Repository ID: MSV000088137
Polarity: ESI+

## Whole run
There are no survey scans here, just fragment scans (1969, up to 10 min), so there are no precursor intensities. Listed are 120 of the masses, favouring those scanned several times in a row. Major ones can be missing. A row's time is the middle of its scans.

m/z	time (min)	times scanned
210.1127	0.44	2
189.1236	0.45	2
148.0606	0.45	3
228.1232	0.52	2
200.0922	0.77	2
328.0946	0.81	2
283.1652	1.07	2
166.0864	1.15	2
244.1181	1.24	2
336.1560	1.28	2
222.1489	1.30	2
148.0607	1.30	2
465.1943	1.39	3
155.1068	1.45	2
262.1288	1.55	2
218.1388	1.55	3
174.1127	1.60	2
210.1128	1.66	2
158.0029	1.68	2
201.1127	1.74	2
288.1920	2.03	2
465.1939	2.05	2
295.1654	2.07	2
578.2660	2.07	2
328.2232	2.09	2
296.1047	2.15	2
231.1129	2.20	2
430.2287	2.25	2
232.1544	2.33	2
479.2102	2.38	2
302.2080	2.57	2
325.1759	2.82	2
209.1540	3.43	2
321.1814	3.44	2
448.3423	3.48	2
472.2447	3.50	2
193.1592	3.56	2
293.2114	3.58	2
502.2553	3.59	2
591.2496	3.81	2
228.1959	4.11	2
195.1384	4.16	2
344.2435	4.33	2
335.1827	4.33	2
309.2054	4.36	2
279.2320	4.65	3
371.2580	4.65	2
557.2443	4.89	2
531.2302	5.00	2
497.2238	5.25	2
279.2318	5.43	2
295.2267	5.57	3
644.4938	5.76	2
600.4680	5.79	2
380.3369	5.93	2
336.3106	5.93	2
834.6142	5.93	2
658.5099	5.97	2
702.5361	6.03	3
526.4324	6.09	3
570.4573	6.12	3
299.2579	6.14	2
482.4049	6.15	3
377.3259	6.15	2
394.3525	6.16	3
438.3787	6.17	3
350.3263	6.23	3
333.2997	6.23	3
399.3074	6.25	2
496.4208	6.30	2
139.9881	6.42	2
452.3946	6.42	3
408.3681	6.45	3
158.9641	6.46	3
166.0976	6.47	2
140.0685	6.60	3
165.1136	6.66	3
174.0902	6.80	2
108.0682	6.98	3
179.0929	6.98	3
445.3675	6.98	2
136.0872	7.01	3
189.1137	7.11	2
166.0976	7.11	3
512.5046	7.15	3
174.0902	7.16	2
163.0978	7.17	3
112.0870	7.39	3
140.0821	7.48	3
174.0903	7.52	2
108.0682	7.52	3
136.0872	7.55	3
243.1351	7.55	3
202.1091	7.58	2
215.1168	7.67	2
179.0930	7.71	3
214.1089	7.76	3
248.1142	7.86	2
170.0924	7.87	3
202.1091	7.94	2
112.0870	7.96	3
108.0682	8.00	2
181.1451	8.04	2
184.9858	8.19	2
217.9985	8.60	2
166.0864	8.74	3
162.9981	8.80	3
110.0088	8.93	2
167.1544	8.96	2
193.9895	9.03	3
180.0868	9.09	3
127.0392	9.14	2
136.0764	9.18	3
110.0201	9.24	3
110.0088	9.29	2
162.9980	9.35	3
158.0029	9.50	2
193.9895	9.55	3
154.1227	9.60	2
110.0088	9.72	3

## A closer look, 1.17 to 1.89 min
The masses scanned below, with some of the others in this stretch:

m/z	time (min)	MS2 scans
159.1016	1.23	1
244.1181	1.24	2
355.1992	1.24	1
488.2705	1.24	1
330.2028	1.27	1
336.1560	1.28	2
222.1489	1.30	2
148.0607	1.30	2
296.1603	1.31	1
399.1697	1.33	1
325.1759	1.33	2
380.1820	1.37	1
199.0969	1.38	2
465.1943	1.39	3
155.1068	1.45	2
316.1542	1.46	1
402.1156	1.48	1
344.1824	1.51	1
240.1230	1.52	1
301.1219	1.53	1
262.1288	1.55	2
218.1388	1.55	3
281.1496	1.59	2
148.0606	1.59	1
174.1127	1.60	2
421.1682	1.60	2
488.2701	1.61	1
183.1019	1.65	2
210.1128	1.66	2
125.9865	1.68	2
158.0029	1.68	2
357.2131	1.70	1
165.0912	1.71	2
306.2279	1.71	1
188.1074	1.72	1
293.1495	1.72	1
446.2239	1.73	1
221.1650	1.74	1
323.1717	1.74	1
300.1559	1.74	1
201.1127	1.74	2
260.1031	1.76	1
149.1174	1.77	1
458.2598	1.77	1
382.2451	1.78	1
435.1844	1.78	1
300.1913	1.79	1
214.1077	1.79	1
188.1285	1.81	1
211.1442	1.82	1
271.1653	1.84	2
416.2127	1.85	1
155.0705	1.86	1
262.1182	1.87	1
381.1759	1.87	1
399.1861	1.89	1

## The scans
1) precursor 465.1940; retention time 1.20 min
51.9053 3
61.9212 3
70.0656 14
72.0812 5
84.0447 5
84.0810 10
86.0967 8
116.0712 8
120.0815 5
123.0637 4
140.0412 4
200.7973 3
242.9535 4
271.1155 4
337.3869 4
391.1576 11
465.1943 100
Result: Fragments with one fitting formula: 120.0815 C8H10N+, 116.0712 C5H10NO2+, 86.0967 C5H12N+, 84.0810 C5H10N+, 84.0447 C4H6NO+, 72.0812 C4H10N+, 70.0656 C4H8N+. Often a marker: 120.0815 (phenylalanine immonium), 86.0967 (leucine or isoleucine immonium), 84.0810 (lysine or pipecolate immonium); isomers are possible. No formula scored well. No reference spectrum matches.

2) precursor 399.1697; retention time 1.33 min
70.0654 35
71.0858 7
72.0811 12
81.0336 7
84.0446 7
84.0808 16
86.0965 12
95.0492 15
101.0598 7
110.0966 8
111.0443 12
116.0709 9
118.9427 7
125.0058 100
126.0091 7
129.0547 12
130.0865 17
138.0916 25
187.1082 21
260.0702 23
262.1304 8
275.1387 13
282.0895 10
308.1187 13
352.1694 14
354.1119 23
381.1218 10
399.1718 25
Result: Neutral losses: C2H7N to 354.1119. Fragments with one fitting formula: 138.0916 C8H12NO+, 130.0865 C6H12NO2+, 129.0547 C6H9O3+, 116.0709 C5H10NO2+, 111.0443 C6H7O2+, 110.0966 C7H12N+, 101.0598 C5H9O2+, 95.0492 C6H7O+, 86.0965 C5H12N+, 84.0808 C5H10N+, 84.0446 C4H6NO+, 81.0336 C5H5O+, 72.0811 C4H10N+, 71.0858 C5H11+, 70.0654 C4H8N+. Often a marker: 84.0808 (lysine or pipecolate immonium), 70.0654 (proline immonium); isomers are possible. Ranked ion formulas (unconfirmed): C17H27N4O5S+ 0.37. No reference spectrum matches.

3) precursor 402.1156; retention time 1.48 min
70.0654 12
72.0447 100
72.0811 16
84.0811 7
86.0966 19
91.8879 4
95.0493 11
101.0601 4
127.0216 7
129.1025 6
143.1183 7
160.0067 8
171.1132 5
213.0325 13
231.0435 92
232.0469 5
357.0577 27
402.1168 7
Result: Neutral losses: C2H7N to 357.0577. Fragments with one fitting formula: 143.1183 C7H15N2O+, 129.1025 C6H13N2O+, 95.0493 C6H7O+, 86.0966 C5H12N+, 84.0811 C5H10N+, 72.0811 C4H10N+, 72.0447 C3H6NO+, 70.0654 C4H8N+. Often a marker: 86.0966 (leucine or isoleucine immonium); isomers are possible. Ranked ion formulas (unconfirmed): C16H24N3O5S2+ 0.47. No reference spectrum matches.

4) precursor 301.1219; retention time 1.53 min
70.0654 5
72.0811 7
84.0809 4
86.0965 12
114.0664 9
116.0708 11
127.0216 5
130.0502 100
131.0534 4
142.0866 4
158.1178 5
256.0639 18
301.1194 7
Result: Neutral losses: C2H7N to 256.0639. Fragments with one fitting formula: 158.1178 C8H16NO2+, 130.0502 C5H8NO3+, 116.0708 C5H10NO2+, 114.0664 C4H8N3O+, 86.0965 C5H12N+, 72.0811 C4H10N+, 70.0654 C4H8N+. Ranked ion formulas (unconfirmed): C13H21N2O4S+ 0.36. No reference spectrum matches.

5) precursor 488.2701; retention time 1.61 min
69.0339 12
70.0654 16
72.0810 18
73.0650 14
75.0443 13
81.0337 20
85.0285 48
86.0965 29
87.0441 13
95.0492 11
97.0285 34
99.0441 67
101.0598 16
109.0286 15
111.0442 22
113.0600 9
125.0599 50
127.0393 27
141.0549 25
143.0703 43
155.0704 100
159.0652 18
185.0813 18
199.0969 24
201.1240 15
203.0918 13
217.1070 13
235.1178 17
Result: Ion formula probably C20H42NO12+.
Peaks: m/z 235.1178 C10H19O6+ | m/z 217.1070 C10H17O5+ | m/z 203.0918 C9H15O5+ | m/z 199.0969 C10H15O4+ | m/z 185.0813 C9H13O4+ | m/z 159.0652 C7H11O4+ | m/z 155.0704 C8H11O3+ | m/z 143.0703 C7H11O3+ | m/z 141.0549 C7H9O3+ | m/z 127.0393 C6H7O3+ | m/z 125.0599 C7H9O2+ | m/z 113.0600 C6H9O2+ | m/z 111.0442 C6H7O2+ | m/z 109.0286 C6H5O2+ | m/z 101.0598 C5H9O2+ | m/z 99.0441 C5H7O2+ | m/z 97.0285 C5H5O2+ | m/z 95.0492 C6H7O+ | m/z 87.0441 C4H7O2+ | m/z 85.0285 C4H5O2+ | m/z 81.0337 C5H5O+ | m/z 75.0443 C3H7O2+ | m/z 73.0650 C4H9O+ | m/z 69.0339 C4H5O+

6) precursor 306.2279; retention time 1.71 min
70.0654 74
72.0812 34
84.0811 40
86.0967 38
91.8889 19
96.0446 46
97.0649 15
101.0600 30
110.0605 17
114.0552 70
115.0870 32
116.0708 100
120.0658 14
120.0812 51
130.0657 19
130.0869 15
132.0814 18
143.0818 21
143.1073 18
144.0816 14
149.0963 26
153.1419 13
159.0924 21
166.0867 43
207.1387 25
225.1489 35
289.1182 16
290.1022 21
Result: Ion formula probably C15H32NO5+. A better scan would help confirm this.
Peaks: m/z 225.1489 C13H21O3+ | m/z 207.1387 C13H19O2+ | m/z 166.0867 C9H12NO2+ | m/z 149.0963 C10H13O+ | m/z 143.1073 C8H15O2+ | m/z 101.0600 C5H9O2+ | m/z 97.0649 C6H9O+

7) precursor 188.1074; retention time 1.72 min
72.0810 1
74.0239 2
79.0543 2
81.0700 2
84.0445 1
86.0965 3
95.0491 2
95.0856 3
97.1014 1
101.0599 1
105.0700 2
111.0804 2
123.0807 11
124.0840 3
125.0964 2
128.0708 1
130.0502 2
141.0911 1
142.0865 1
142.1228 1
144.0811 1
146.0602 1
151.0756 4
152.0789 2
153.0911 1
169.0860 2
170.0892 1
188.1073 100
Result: Ion formula probably C12H14NO+. A better scan would help confirm this.

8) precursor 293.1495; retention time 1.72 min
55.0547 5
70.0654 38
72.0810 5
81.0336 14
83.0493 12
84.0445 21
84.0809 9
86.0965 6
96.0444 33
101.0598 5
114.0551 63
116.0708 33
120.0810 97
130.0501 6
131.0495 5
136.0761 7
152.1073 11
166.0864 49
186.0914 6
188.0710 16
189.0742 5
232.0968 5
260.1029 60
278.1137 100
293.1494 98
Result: Ion formula probably C15H21N2O4+. A better scan would help confirm this.
Peaks: m/z 293.1494 C15H21N2O4+ (precursor) | m/z 232.0968 C13H14NO3+ loss of C2H7NO | m/z 188.0710 C11H10NO2+ | m/z 186.0914 C12H12NO+ | m/z 166.0864 C9H12NO2+ | m/z 152.1073 C9H14NO+ | m/z 136.0761 C8H10NO+ | m/z 131.0495 C9H7O+ | m/z 130.0501 C5H8NO3+ | m/z 120.0810 C8H10N+ | m/z 116.0708 C5H10NO2+ | m/z 114.0551 C5H8NO2+ | m/z 101.0598 C5H9O2+ | m/z 96.0444 C5H6NO+ | m/z 86.0965 C5H12N+ | m/z 84.0809 C5H10N+ | m/z 84.0445 C4H6NO+ | m/z 83.0493 C5H7O+ | m/z 81.0336 C5H5O+ | m/z 72.0810 C4H10N+ | m/z 70.0654 C4H8N+ | m/z 55.0547 C4H7+

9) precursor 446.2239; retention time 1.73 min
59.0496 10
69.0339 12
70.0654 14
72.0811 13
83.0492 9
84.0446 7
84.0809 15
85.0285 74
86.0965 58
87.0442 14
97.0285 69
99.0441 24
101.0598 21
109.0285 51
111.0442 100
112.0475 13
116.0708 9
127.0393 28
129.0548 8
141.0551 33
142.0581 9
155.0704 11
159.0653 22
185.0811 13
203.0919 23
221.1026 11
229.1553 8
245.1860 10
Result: Ranked ion formulas (unconfirmed): C17H36NO12+ 0.54. Under C17H36NO12+: assigned product ions: 221.1026 C9H17O6+, 203.0919 C9H15O5+, 185.0811 C9H13O4+, 159.0653 C7H11O4+, 155.0704 C8H11O3+, 141.0551 C7H9O3+, 129.0548 C6H9O3+, 127.0393 C6H7O3+, 111.0442 C6H7O2+, 109.0285 C6H5O2+, 101.0598 C5H9O2+, 99.0441 C5H7O2+, 97.0285 C5H5O2+, 87.0442 C4H7O2+, 85.0285 C4H5O2+, 83.0492 C5H7O+, 69.0339 C4H5O+, 59.0496 C3H7O+. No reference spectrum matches.

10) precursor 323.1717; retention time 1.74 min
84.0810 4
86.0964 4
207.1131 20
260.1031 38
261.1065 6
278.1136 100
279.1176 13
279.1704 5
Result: C15H23N4O4+; most likely C15H22N4O4 as [M+H]+. No structure assigned. A better scan would help confirm this.
Peaks: m/z 278.1136 C13H16N3O4+ loss of C2H7N | m/z 260.1031 C13H14N3O3+ | m/z 207.1131 C11H15N2O2+ | m/z 86.0964 C5H12N+ | m/z 84.0810 C5H10N+

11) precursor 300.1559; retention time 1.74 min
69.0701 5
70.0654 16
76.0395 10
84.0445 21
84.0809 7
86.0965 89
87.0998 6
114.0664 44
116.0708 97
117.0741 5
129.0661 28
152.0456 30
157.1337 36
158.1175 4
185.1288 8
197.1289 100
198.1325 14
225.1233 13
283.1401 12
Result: C13H22N3O5+; most likely C13H21N3O5 as [M+H]+. No structure assigned.
Peaks: m/z 225.1233 C11H17N2O3+ loss of C2H5NO2 | m/z 197.1289 C10H17N2O2+ | m/z 185.1288 C9H17N2O2+ | m/z 158.1175 C8H16NO2+ | m/z 157.1337 C8H17N2O+ | m/z 152.0456 C6H6N3O2+ | m/z 129.0661 C5H9N2O2+ | m/z 116.0708 C5H10NO2+ | m/z 114.0664 C4H8N3O+ | m/z 86.0965 C5H12N+ | m/z 84.0809 C5H10N+ | m/z 84.0445 C4H6NO+ | m/z 76.0395 C2H6NO2+ | m/z 70.0654 C4H8N+ | m/z 69.0701 C5H9+

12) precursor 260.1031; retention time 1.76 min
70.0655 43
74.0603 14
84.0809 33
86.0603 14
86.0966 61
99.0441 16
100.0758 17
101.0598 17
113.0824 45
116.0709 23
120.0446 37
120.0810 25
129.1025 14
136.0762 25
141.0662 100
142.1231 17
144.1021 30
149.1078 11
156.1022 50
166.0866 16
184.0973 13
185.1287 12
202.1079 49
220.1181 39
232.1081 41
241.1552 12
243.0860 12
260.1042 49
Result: Ion formula probably C13H14N3O3+.
Peaks: m/z 260.1042 C13H14N3O3+ (precursor) | m/z 232.1081 C12H14N3O2+ loss of CO | m/z 166.0866 C9H12NO2+ loss of C4H2N2O | m/z 141.0662 C6H9N2O2+ | m/z 136.0762 C8H10NO+ | m/z 120.0810 C8H10N+ | m/z 120.0446 C7H6NO+ | m/z 116.0709 C5H10NO2+ | m/z 101.0598 C5H9O2+ | m/z 100.0758 C5H10NO+ | m/z 99.0441 C5H7O2+ | m/z 86.0603 C4H8NO+ | m/z 84.0809 C5H10N+ | m/z 74.0603 C3H8NO+ | m/z 70.0655 C4H8N+

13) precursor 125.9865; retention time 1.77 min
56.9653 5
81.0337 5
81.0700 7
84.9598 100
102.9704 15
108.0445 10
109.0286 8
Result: Likely calcium adduct ion: CaC3H4NO2+.

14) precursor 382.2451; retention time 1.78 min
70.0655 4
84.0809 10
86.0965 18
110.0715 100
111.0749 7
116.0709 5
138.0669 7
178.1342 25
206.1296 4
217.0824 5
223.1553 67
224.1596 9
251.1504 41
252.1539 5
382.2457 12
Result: C18H32N5O4+; most likely C18H31N5O4 as [M+H]+. No structure assigned. Class: Polypeptides.
Possible structures for C18H31N5O4 [M+H]+ (probability): CC(C)CC(NC(=O)C(CC(C)C)NC(=O)C(N)Cc1cnc[nH]1)C(=O)O (0.16) | CCC(C)C(NC(=O)C(CC(C)C)NC(=O)C(N)Cc1cnc[nH]1)C(=O)O (0.08) | CCC(C)C(NC(=O)C(NC(=O)C(N)Cc1cnc[nH]1)C(C)CC)C(=O)O (0.08) | CCC(C)C(NC(=O)C(N)Cc1cnc[nH]1)C(=O)NC(CC(C)C)C(=O)O (0.06) | something else (0.62)
Peaks: m/z 382.2457 C18H32N5O4+ (precursor) | m/z 251.1504 C12H19N4O2+ | m/z 223.1553 C11H19N4O+ | m/z 206.1296 C11H16N3O+ | m/z 178.1342 C10H16N3+ | m/z 138.0669 C6H8N3O+ | m/z 116.0709 C5H10NO2+ | m/z 110.0715 C5H8N3+ | m/z 86.0965 C5H12N+ | m/z 84.0809 C5H10N+ | m/z 70.0655 C4H8N+

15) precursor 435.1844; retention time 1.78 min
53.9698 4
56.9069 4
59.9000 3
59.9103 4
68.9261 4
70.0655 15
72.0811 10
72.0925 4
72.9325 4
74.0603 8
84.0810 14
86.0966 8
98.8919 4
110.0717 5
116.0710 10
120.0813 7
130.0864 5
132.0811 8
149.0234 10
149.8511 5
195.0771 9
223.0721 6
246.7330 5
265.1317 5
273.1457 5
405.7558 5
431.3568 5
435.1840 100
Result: Fragments with one fitting formula: 132.0811 C9H10N+, 130.0864 C6H12NO2+, 120.0813 C8H10N+, 116.0710 C5H10NO2+, 110.0717 C5H8N3+, 86.0966 C5H12N+, 84.0810 C5H10N+, 74.0603 C3H8NO+, 72.0811 C4H10N+, 70.0655 C4H8N+. Often a marker: 120.0813 (phenylalanine immonium), 110.0717 (histidine immonium), 86.0966 (leucine or isoleucine immonium); isomers are possible. No formula scored well. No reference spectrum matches.

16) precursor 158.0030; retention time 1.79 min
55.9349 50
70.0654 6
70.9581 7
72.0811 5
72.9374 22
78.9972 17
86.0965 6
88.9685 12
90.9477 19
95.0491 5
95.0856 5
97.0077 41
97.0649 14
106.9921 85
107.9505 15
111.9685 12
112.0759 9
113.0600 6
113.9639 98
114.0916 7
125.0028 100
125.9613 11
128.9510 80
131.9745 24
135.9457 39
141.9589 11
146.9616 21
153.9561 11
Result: Reads as inorganic or metal-containing ion.

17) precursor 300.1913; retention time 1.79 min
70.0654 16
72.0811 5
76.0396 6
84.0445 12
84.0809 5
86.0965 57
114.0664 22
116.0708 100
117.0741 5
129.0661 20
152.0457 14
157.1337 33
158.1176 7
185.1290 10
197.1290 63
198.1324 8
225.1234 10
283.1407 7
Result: C14H26N3O4+; most likely C14H25N3O4 as [M+H]+. No structure assigned. A better scan would help confirm this.
Possible structures for C14H25N3O4 [M+H]+ (probability): Ala-Ile-Pro, CCC(C)C(NC(=O)C(C)N)C(=O)N1CCCC1C(=O)O (0.28) | Ala-Leu-Pro, CC(C)CC(NC(=O)C(C)N)C(=O)N1CCCC1C(=O)O (0.07) | Leu-Ala-Pro, CC(C)CC(N)C(=O)NC(C)C(=O)N1CCCC1C(=O)O (0.03) | something else (0.62)
Peaks: m/z 225.1234 C11H17N2O3+ loss of C3H9NO | m/z 197.1290 C10H17N2O2+ | m/z 185.1290 C9H17N2O2+ | m/z 158.1176 C8H16NO2+ | m/z 157.1337 C8H17N2O+ | m/z 152.0457 C6H6N3O2+ | m/z 129.0661 C5H9N2O2+ | m/z 116.0708 C5H10NO2+ | m/z 114.0664 C4H8N3O+ | m/z 86.0965 C5H12N+ | m/z 84.0809 C5H10N+ | m/z 84.0445 C4H6NO+ | m/z 76.0396 C2H6NO2+ | m/z 72.0811 C4H10N+ | m/z 70.0654 C4H8N+

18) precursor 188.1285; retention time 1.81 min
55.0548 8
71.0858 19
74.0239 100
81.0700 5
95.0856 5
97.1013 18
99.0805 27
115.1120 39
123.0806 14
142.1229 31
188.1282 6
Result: [M+H]+ of C9H17NO3, probably 2-amino-4-oxononanoic acid, CCCCCC(=O)CC(N)C(=O)O. Class: Carboxylic acids and derivatives.
Possible structures for C9H17NO3 [M+H]+ (probability): 2-amino-4-oxononanoic acid, CCCCCC(=O)CC(N)C(=O)O (0.70) | something else (0.30)
Peaks: m/z 188.1282 C9H18NO3+ (precursor) | m/z 142.1229 C8H16NO+ loss of CH2O2 | m/z 123.0806 C8H11O+ | m/z 115.1120 C7H15O+ (piece *CC(=O)CCCCC) | m/z 99.0805 C6H11O+ (piece *C(=O)CCCCC) | m/z 97.1013 C7H13+ loss of C2H5NO3 | m/z 95.0856 C7H11+ loss of C2H7NO3 | m/z 81.0700 C6H9+ | m/z 74.0239 C2H4NO2+ | m/z 71.0858 C5H11+ (piece *CCCCC) | m/z 55.0548 C4H7+

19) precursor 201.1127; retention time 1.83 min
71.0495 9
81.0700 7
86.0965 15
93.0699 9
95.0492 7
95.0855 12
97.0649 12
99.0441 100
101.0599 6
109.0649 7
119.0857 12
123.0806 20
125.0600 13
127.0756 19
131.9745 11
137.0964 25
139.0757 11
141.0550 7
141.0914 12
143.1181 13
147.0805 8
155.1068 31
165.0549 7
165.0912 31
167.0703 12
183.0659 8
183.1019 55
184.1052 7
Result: Neutral losses: H2O to 183.1019, 2 H2O to 165.0912, CH2O2 to 155.1068, CH2O2 + H2O to 137.0964. Fragments with one fitting formula: 155.1068 C9H15O2+, 143.1181 C7H15N2O+, 141.0914 C8H13O2+, 141.0550 C7H9O3+, 139.0757 C8H11O2+, 137.0964 C9H13O+, 127.0756 C7H11O2+, 125.0600 C7H9O2+, 123.0806 C8H11O+, 109.0649 C7H9O+, 101.0599 C5H9O2+, 99.0441 C5H7O2+, 97.0649 C6H9O+, 95.0855 C7H11+, 95.0492 C6H7O+, 93.0699 C7H9+, 81.0700 C6H9+, 71.0495 C4H7O+. No formula scored well. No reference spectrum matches.

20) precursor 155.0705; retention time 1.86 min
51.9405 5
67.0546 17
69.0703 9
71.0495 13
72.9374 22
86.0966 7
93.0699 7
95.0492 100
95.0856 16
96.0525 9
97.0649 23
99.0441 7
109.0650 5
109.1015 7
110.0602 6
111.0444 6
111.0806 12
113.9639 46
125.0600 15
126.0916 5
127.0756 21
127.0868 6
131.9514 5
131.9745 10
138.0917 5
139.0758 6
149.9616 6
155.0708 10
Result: C8H11O3+; most likely C8H10O3 as [M+H]+. No structure assigned.
Peaks: m/z 155.0708 C8H11O3+ (precursor) | m/z 127.0756 C7H11O2+ loss of CO | m/z 125.0600 C7H9O2+ loss of CH2O | m/z 111.0806 C7H11O+ loss of CO2 | m/z 111.0444 C6H7O2+ loss of C2H4O | m/z 109.0650 C7H9O+ loss of CH2O2 | m/z 99.0441 C5H7O2+ loss of C3H4O | m/z 97.0649 C6H9O+ loss of C2H2O2 | m/z 95.0492 C6H7O+ loss of C2H4O2 | m/z 93.0699 C7H9+ loss of CH2O3 | m/z 71.0495 C4H7O+ loss of C4H4O2 | m/z 69.0703 C5H9+ loss of C3H2O3 | m/z 67.0546 C5H7+ loss of C3H4O3

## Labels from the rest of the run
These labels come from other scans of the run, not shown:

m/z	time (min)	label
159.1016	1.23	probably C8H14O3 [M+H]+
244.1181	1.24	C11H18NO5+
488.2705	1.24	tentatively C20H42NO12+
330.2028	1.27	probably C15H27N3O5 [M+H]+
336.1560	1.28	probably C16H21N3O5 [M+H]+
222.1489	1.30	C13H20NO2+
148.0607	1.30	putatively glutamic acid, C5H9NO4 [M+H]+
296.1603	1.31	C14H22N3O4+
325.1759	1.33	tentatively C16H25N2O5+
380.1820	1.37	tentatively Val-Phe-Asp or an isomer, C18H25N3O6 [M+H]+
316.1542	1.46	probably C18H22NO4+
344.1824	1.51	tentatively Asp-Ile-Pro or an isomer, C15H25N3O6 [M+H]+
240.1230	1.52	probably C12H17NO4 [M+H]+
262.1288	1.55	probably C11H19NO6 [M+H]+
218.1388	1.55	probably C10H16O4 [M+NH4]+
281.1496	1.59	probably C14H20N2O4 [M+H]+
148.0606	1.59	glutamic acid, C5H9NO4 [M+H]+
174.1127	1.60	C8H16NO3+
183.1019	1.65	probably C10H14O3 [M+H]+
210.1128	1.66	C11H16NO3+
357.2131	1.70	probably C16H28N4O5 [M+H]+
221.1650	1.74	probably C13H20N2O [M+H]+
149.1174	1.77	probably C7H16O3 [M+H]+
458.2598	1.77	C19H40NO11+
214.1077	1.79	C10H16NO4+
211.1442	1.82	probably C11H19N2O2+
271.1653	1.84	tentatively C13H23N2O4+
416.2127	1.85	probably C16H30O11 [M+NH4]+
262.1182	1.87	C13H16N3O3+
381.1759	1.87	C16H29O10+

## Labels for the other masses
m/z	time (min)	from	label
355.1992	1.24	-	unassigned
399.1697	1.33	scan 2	unassigned
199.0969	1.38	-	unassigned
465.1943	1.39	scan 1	unassigned
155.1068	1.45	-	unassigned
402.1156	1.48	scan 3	unassigned
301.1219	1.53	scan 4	unassigned
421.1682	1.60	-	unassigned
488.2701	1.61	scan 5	tentatively C20H42NO12+
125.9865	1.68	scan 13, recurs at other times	probably a calcium adduct ion (perhaps background, or a peak's tail)
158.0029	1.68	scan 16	probably an inorganic or metal-containing ion
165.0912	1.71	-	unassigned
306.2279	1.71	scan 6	tentatively C15H32NO5+
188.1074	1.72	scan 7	tentatively C12H14NO+
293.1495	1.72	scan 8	tentatively C15H21N2O4+
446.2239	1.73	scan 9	unassigned
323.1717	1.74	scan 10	probably C15H22N4O4 [M+H]+
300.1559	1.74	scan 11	probably C13H21N3O5 [M+H]+
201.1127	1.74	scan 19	unassigned
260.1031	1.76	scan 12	tentatively C13H14N3O3+
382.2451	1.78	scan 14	probably C18H31N5O4 [M+H]+
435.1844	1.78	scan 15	unassigned
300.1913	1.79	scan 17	probably C14H25N3O4 [M+H]+
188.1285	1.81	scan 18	likely 2-amino-4-oxononanoic acid, C9H17NO3 [M+H]+
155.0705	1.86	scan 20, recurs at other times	probably C8H10O3 [M+H]+ (perhaps background, or a peak's tail)
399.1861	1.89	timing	probably [M+H]+ of the molecule that gives 416.2127 (C16H30O11)

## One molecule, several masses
- At 1.85 min, 2 masses probably come from one molecule, C16H30O11: 416.2127 [M+NH4]+ and 399.1861 [M+H]+.